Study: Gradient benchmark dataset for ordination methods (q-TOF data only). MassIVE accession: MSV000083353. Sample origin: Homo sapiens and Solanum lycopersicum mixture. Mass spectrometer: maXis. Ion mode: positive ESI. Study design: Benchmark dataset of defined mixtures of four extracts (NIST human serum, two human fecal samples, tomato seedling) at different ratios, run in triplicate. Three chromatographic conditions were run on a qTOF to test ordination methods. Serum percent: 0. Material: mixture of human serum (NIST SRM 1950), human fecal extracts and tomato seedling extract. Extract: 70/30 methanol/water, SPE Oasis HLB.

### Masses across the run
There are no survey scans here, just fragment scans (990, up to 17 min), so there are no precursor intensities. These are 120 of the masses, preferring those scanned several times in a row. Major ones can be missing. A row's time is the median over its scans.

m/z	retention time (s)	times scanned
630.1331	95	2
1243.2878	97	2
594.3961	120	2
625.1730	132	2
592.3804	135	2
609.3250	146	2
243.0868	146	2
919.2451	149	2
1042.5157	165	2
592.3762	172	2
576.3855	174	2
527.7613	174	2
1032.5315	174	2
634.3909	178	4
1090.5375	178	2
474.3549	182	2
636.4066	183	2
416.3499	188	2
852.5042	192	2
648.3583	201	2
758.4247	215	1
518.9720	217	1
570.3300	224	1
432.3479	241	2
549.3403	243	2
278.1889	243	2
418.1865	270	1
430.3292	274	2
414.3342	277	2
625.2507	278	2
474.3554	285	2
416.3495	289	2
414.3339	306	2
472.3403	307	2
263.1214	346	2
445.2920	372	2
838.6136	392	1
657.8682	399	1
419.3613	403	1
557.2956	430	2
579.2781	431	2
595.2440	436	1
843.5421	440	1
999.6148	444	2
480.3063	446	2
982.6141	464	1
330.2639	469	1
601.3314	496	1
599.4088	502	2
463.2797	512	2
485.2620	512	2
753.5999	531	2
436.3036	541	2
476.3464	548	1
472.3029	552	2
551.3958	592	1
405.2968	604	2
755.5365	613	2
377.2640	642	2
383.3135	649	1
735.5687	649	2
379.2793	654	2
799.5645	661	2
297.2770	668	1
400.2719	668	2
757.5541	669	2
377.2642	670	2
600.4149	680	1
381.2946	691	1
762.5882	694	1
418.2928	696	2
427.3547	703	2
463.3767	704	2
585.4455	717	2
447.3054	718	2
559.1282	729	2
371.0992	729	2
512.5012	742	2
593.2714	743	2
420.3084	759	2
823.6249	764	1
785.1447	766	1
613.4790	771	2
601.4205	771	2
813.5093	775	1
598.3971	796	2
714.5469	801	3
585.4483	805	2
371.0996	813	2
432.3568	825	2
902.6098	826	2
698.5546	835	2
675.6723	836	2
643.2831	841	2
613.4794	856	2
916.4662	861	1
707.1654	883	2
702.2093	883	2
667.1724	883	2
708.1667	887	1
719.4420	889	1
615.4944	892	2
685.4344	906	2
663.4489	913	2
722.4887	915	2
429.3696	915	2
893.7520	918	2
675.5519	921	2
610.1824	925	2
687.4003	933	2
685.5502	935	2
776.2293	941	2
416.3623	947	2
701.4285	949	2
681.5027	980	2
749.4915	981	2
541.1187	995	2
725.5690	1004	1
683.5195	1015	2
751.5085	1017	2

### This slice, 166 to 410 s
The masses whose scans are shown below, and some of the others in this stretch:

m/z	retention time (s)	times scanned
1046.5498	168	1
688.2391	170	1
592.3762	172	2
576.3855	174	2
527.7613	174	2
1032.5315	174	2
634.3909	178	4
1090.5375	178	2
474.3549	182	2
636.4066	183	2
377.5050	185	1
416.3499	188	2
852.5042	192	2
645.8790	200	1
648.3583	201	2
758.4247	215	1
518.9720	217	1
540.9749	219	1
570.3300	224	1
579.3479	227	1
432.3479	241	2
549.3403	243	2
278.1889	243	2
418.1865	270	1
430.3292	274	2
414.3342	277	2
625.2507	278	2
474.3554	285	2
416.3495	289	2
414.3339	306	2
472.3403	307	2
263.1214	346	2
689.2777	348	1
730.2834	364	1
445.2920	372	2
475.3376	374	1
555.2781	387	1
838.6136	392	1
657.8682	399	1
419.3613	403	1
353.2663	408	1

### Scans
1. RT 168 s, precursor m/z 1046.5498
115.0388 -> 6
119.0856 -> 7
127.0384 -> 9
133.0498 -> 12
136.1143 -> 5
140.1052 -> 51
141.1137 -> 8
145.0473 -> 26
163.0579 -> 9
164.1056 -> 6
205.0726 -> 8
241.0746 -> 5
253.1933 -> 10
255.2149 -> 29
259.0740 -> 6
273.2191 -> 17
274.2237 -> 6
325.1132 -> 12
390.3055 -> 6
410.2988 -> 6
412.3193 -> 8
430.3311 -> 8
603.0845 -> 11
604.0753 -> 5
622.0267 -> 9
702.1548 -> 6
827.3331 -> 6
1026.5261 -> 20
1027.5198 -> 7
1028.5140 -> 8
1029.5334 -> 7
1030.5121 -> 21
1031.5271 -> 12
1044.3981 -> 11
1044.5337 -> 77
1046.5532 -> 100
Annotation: Low-mass fragments fit 119.0856 C9H11+, 115.0388 C5H7O3+. No confident formula. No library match.

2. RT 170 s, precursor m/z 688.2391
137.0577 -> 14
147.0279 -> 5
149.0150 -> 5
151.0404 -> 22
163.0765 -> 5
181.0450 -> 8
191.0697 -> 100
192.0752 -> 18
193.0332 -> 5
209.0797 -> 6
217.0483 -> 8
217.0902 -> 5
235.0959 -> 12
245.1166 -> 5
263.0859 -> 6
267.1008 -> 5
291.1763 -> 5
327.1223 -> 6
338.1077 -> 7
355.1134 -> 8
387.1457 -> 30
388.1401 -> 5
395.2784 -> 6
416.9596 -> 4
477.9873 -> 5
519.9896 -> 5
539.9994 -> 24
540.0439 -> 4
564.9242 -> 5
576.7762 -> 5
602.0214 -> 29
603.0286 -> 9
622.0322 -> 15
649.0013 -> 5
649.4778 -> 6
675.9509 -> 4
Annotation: Ion formula probably C30H42NO17+. (p = 0.80).
Fragment ions:
147.0279 C5H7O5+
191.0697 C11H11O3+
193.0332 C6H9O7+
209.0797 C11H13O4+
217.0483 C12H9O4+
235.0959 C13H15O4+
245.1166 C15H17O3+
263.0859 C21H11+
267.1008 C17H15O3+
327.1223 C19H19O5+
338.1077 C12H20NO10+
388.1401 C20H22NO7+

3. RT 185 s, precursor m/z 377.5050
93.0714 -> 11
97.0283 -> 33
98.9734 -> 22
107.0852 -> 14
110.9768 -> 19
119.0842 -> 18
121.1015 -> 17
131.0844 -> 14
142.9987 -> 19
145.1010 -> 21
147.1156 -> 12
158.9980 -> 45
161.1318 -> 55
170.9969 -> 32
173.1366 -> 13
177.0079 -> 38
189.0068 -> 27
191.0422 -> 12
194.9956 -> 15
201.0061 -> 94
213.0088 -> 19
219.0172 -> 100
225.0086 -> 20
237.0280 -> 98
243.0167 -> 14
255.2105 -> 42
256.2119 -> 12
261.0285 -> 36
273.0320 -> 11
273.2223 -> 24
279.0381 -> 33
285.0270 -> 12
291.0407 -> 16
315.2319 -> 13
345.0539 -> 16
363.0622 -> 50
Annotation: Low-mass fragments fit 161.1318 C12H17+, 145.1010 C11H13+, 121.1015 C9H13+, 107.0852 C8H11+, 97.0283 C5H5O2+. No confident formula. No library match.

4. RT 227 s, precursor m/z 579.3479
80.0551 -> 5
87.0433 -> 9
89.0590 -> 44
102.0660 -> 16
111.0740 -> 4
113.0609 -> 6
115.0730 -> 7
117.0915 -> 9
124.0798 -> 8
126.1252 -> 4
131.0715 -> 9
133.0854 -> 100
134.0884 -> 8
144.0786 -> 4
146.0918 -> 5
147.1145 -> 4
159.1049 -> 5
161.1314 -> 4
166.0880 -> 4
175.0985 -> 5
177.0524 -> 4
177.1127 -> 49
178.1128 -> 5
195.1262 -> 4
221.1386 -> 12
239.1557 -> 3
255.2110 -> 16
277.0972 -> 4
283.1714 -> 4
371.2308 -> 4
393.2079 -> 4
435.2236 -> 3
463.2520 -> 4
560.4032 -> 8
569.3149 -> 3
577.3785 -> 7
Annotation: Low-mass fragments fit 117.0915 C6H13O2+, 102.0660 C3H8N3O+, 89.0590 C4H9O2+, 87.0433 C4H7O2+. Often a marker: 89.0590 (polyethylene glycol unit); isomers are possible. No confident formula. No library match.

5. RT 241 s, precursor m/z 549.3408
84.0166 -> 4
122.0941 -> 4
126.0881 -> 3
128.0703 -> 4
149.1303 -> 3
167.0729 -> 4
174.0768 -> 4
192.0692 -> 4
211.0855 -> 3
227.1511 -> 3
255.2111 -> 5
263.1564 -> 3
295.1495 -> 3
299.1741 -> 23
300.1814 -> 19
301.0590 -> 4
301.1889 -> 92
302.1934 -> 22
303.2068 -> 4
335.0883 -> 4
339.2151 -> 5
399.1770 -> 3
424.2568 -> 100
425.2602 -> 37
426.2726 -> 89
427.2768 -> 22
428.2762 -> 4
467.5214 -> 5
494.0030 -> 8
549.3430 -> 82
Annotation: Ion C32H45N4O4+, likely [M+H]+ of C32H44N4O4; structure open. (p = 0.94). Likely class: Tetrapyrroles and derivatives.
Fragment ions:
128.0703 C6H10NO2+
255.2111 C19H27+
299.1741 C18H23N2O2+
300.1814 C18H24N2O2+•
424.2568 C25H34N3O3+
426.2726 C25H36N3O3+
549.3430 precursor

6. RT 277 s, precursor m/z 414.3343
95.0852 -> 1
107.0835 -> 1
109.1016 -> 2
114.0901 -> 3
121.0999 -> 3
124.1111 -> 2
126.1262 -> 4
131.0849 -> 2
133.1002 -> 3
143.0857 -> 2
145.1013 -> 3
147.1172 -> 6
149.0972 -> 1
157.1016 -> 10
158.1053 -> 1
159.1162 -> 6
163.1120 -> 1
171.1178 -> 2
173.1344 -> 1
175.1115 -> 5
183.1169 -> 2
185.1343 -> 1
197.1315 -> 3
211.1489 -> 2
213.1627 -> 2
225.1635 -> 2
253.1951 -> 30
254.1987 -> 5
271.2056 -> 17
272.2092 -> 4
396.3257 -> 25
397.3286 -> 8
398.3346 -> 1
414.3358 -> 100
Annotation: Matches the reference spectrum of Solasodine. Formula C27H43NO2, ion [M+H]+, structure C12(C)CCC3C(CC=C4CC(O)CCC43C)C1CC1OC3(CCC(C)CN3)C(C)C12. Belongs to Steroids and steroid derivatives.
Fragment ions:
95.0852 C7H11+
109.1016 C8H13+
124.1111 C8H14N+
131.0849 C10H11+
133.1002 C10H13+
143.0857 C11H11+
145.1013 C11H13+
147.1172 C11H15+
157.1016 C12H13+
159.1162 C12H15+
175.1115 C12H15O+
197.1315 C15H17+
211.1489 C16H19+
213.1627 C16H21+
225.1635 C17H21+
253.1951 C19H25+
271.2056 C19H27O+
396.3257 C27H42NO+ loss of H2O
414.3358 precursor

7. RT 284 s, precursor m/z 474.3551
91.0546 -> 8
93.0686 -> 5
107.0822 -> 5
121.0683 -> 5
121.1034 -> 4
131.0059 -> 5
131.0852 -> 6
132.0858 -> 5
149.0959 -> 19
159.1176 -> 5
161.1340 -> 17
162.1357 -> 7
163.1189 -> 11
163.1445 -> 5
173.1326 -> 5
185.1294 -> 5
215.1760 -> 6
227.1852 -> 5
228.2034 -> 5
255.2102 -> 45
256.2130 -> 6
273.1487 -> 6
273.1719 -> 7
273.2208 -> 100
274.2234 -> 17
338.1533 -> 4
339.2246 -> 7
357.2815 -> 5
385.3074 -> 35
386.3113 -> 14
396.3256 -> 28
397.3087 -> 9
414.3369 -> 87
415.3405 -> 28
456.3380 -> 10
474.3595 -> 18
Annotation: Composition C29H48NO4+; not identified further. (p = 0.99). Likely class: Steroids and steroid derivatives.
Fragment ions:
91.0546 C7H7+
131.0852 C10H11+
149.0959 C10H13O+
159.1176 C12H15+
173.1326 C13H17+
255.2102 C19H27+
273.1487 C17H21O3+
273.2208 C19H29O+
385.3074 C26H41O2+ loss of C3H7NO2
396.3256 C27H42NO+ loss of C2H6O3
397.3087 C27H41O2+ loss of C2H7NO2
414.3369 C27H44NO2+ loss of C2H4O2
474.3595 precursor

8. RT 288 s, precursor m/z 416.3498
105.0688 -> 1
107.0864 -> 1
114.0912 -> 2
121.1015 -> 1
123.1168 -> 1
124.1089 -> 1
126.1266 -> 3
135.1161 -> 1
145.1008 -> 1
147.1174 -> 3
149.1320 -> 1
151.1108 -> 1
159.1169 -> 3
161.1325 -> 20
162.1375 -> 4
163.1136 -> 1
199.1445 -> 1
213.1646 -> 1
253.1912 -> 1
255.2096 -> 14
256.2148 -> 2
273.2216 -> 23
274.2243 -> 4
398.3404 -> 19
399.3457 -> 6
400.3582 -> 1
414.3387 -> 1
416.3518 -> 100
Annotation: [M+H]+ of C27H45NO2. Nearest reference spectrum Tomatidine, CC1CCC2(NC1)OC1CC3C4CCC5CC(O)CCC5(C)C4CCC3(C)C1C2C; the fit is partial, so an isomer is as likely. Compound class: Lipids and lipid-like molecules > Steroids and steroid derivatives.
Fragment ions:
114.0912 C6H12NO+
126.1266 C8H16N+
135.1161 C10H15+
145.1008 C11H13+
147.1174 C11H15+
159.1169 C12H15+
161.1325 C12H17+
255.2096 C19H27+
273.2216 C19H29O+
398.3404 C27H44NO+ loss of H2O
416.3518 precursor

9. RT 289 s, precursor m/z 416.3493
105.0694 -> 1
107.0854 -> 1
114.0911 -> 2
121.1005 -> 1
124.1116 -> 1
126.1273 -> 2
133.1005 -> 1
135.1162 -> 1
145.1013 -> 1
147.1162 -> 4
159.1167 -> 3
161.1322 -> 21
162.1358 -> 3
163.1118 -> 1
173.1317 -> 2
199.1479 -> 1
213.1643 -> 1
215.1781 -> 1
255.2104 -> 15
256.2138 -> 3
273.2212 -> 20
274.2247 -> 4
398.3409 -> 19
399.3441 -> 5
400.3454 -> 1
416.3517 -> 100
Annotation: C27H45NO2, seen as [M+H]+. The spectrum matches Tomatidine, CC1CCC2(NC1)OC1CC3C4CCC5CC(O)CCC5(C)C4CCC3(C)C1C2C (MSI level 2). Belongs to Steroids and steroid derivatives.
Fragment ions:
107.0854 C8H11+
114.0911 C6H12NO+
124.1116 C8H14N+
126.1273 C8H16N+
135.1162 C10H15+
145.1013 C11H13+
147.1162 C11H15+
159.1167 C12H15+
161.1322 C12H17+
255.2104 C19H27+
273.2212 C19H29O+
398.3409 C27H44NO+ loss of H2O
416.3517 precursor

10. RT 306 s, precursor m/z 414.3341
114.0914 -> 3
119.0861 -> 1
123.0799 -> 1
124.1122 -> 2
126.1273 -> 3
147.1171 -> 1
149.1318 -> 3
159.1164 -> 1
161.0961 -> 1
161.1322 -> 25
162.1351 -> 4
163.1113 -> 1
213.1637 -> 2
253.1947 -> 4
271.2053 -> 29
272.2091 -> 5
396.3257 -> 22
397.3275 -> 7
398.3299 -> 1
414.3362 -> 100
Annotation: Composition C27H44NO2+; not identified further. (p = 1.00). Likely class: Steroids and steroid derivatives. Possibly formed in the source.
Fragment ions:
114.0914 C6H12NO+
123.0799 C8H11O+
124.1122 C8H14N+
126.1273 C8H16N+
147.1171 C11H15+
149.1318 C11H17+
159.1164 C12H15+
161.0961 C11H13O+
161.1322 C12H17+
213.1637 C16H21+
253.1947 C19H25+
271.2053 C19H27O+
396.3257 C27H42NO+ loss of H2O
414.3362 precursor

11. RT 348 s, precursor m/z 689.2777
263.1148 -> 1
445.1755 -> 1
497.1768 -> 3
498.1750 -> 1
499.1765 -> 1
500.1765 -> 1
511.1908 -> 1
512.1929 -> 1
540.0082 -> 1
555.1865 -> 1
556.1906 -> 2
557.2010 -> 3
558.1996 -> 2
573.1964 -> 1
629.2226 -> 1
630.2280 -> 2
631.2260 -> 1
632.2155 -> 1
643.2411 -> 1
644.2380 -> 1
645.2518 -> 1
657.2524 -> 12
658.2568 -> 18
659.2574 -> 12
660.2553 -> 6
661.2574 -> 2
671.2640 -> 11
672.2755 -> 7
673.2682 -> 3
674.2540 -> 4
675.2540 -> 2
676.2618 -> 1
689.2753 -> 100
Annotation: Formula C34H39F3N4O8 ([M+H]+), rings plus double bonds: 16. No structure assigned.
Fragment ions:
500.1765 C26H25F3N3O4+
629.2226 C31H32F3N4O7+ loss of C3H8O
630.2280 C33H35F3NO8+ loss of CH5N3
631.2260 C32H34F3N2O8+ loss of C2H6N2
645.2518 C32H36F3N4O7+ loss of C2H4O
657.2524 C33H36F3N4O7+ loss of CH4O
658.2568 C33H37F3N4O7+•
660.2553 C33H37F3N3O8+ loss of CH3N
671.2640 C34H38F3N4O7+ loss of H2O
672.2755 C34H39F3N4O7+•
674.2540 C33H37F3N4O8+•
689.2753 precursor

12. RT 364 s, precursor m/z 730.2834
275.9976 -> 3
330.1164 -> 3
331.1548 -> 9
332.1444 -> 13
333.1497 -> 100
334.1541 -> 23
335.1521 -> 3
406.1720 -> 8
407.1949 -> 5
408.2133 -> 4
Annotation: The ion is best explained as C32H50N3O12P2+.

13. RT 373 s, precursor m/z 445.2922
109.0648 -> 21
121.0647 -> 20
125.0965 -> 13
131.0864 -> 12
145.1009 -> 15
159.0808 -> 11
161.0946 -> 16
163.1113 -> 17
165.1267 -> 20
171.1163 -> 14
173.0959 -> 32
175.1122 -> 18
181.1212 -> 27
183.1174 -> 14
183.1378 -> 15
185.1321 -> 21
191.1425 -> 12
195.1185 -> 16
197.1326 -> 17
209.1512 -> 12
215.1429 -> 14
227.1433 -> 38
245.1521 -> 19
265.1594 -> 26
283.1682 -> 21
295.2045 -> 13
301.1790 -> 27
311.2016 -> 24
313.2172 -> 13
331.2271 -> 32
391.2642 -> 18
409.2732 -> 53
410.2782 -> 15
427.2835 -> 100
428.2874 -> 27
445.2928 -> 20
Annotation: Ion C27H41O5+, likely [M+H]+ of C27H40O5; structure open. (p = 0.88).
Structure candidates for C27H40O5 [M+H]+, most likely first:
CC1CCC2(OC1)OC1CC3C4CCC5=CC(O)C(O)CC5(C)C4CC(=O)C3(C)C1C2C: 10%
CC1CCC2(OC1)OC1CC3C4CCC5CC(=O)CCC5(C)C4CC(=O)C3(C)C1(O)C2C: 5%
something else: 85%
Fragment ions:
109.0648 C7H9O+
121.0647 C8H9O+
125.0965 C8H13O+
145.1009 C11H13+
159.0808 C11H11O+
163.1113 C11H15O+
165.1267 C11H17O+
171.1163 C13H15+
173.0959 C12H13O+
175.1122 C12H15O+
181.1212 C11H17O2+
183.1174 C14H15+
183.1378 C11H19O2+
185.1321 C14H17+
191.1425 C13H19O+
197.1326 C15H17+
215.1429 C15H19O+
227.1433 C16H19O+
245.1521 C16H21O2+
283.1682 C19H23O2+
295.2045 C21H27O+
301.1790 C19H25O3+
311.2016 C21H27O2+
313.2172 C21H29O2+
331.2271 C21H31O3+
391.2642 C27H35O2+ loss of 3 H2O
409.2732 C27H37O3+ loss of 2 H2O
427.2835 C27H39O4+ loss of H2O
445.2928 precursor

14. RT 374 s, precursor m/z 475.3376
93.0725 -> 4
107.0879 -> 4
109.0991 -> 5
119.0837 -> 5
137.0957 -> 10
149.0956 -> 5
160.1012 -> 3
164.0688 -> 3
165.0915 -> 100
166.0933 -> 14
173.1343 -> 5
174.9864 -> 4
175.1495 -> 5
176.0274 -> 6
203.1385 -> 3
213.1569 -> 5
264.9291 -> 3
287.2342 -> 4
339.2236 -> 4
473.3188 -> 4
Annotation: Ion formula probably C29H47O5+. (p = 0.56).
Fragment ions:
137.0957 C9H13O+
149.0956 C10H13O+
165.0915 C10H13O2+

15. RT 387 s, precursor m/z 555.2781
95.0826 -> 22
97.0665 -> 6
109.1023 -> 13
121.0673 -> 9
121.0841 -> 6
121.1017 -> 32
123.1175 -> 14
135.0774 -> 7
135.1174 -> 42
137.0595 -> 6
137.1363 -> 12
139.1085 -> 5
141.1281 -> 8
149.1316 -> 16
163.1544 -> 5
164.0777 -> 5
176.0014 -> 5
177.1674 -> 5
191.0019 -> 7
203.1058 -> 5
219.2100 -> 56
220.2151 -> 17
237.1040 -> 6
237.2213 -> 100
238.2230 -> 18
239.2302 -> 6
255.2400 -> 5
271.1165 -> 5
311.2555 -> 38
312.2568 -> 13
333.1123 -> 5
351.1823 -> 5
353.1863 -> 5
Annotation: Low-mass fragments fit 149.1316 C11H17+, 135.1174 C10H15+, 123.1175 C9H15+, 121.1017 C9H13+. No confident formula. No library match.

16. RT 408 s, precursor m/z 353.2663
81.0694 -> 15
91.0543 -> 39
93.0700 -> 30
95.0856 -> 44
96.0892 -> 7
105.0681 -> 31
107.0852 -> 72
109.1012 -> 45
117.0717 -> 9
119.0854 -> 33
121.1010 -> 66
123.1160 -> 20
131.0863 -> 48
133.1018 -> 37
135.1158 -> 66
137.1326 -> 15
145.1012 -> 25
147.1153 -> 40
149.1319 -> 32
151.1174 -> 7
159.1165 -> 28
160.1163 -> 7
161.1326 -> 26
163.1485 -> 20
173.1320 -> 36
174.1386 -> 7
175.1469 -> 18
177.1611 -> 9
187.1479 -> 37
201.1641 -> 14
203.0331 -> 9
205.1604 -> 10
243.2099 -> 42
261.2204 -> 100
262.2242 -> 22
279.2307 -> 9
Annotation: Ion C21H37O4+, likely [M+H]+ of C21H36O4; structure open. (p = 0.92).
Fragment ions:
81.0694 C6H9+
91.0543 C7H7+
93.0700 C7H9+
95.0856 C7H11+
107.0852 C8H11+
109.1012 C8H13+
119.0854 C9H11+
121.1010 C9H13+
123.1160 C9H15+
131.0863 C10H11+
133.1018 C10H13+
135.1158 C10H15+
137.1326 C10H17+
145.1012 C11H13+
149.1319 C11H17+
159.1165 C12H15+
161.1326 C12H17+
163.1485 C12H19+
173.1320 C13H17+
175.1469 C13H19+
187.1479 C14H19+
243.2099 C18H27+
261.2204 C18H29O+ loss of C3H8O3
279.2307 C18H31O2+ loss of C3H6O2

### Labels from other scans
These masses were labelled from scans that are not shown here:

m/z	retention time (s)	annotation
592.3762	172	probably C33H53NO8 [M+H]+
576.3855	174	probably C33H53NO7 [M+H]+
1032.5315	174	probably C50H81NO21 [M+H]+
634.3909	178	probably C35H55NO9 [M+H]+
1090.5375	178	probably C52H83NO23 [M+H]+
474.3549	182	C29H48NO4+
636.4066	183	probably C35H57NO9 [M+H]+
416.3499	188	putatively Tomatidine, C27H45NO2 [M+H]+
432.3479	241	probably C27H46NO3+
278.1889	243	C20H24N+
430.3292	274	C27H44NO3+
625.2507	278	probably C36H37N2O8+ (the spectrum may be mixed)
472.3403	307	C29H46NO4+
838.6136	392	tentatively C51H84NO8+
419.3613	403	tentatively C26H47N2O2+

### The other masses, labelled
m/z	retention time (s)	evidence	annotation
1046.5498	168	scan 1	not assigned
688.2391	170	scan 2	tentatively C30H42NO17+
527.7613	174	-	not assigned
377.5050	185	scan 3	not assigned
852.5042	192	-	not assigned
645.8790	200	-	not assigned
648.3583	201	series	probably an ethoxylated polymer, one of a series with steps of C2H4O
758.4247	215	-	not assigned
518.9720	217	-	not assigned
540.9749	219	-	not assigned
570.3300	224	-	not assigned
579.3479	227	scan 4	not assigned
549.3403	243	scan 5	probably C32H44N4O4 [M+H]+
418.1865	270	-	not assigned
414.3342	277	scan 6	putatively Solasodine, C27H43NO2 [M+H]+
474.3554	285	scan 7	C29H48NO4+
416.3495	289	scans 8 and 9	putatively Tomatidine, C27H45NO2 [M+H]+
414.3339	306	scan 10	C27H44NO2+
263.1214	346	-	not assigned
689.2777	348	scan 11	probably C34H39F3N4O8 [M+H]+
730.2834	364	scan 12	C32H50N3O12P2+
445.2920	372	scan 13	probably C27H40O5 [M+H]+
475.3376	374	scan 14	tentatively C29H47O5+
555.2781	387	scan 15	not assigned
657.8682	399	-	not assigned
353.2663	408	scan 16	probably C21H36O4 [M+H]+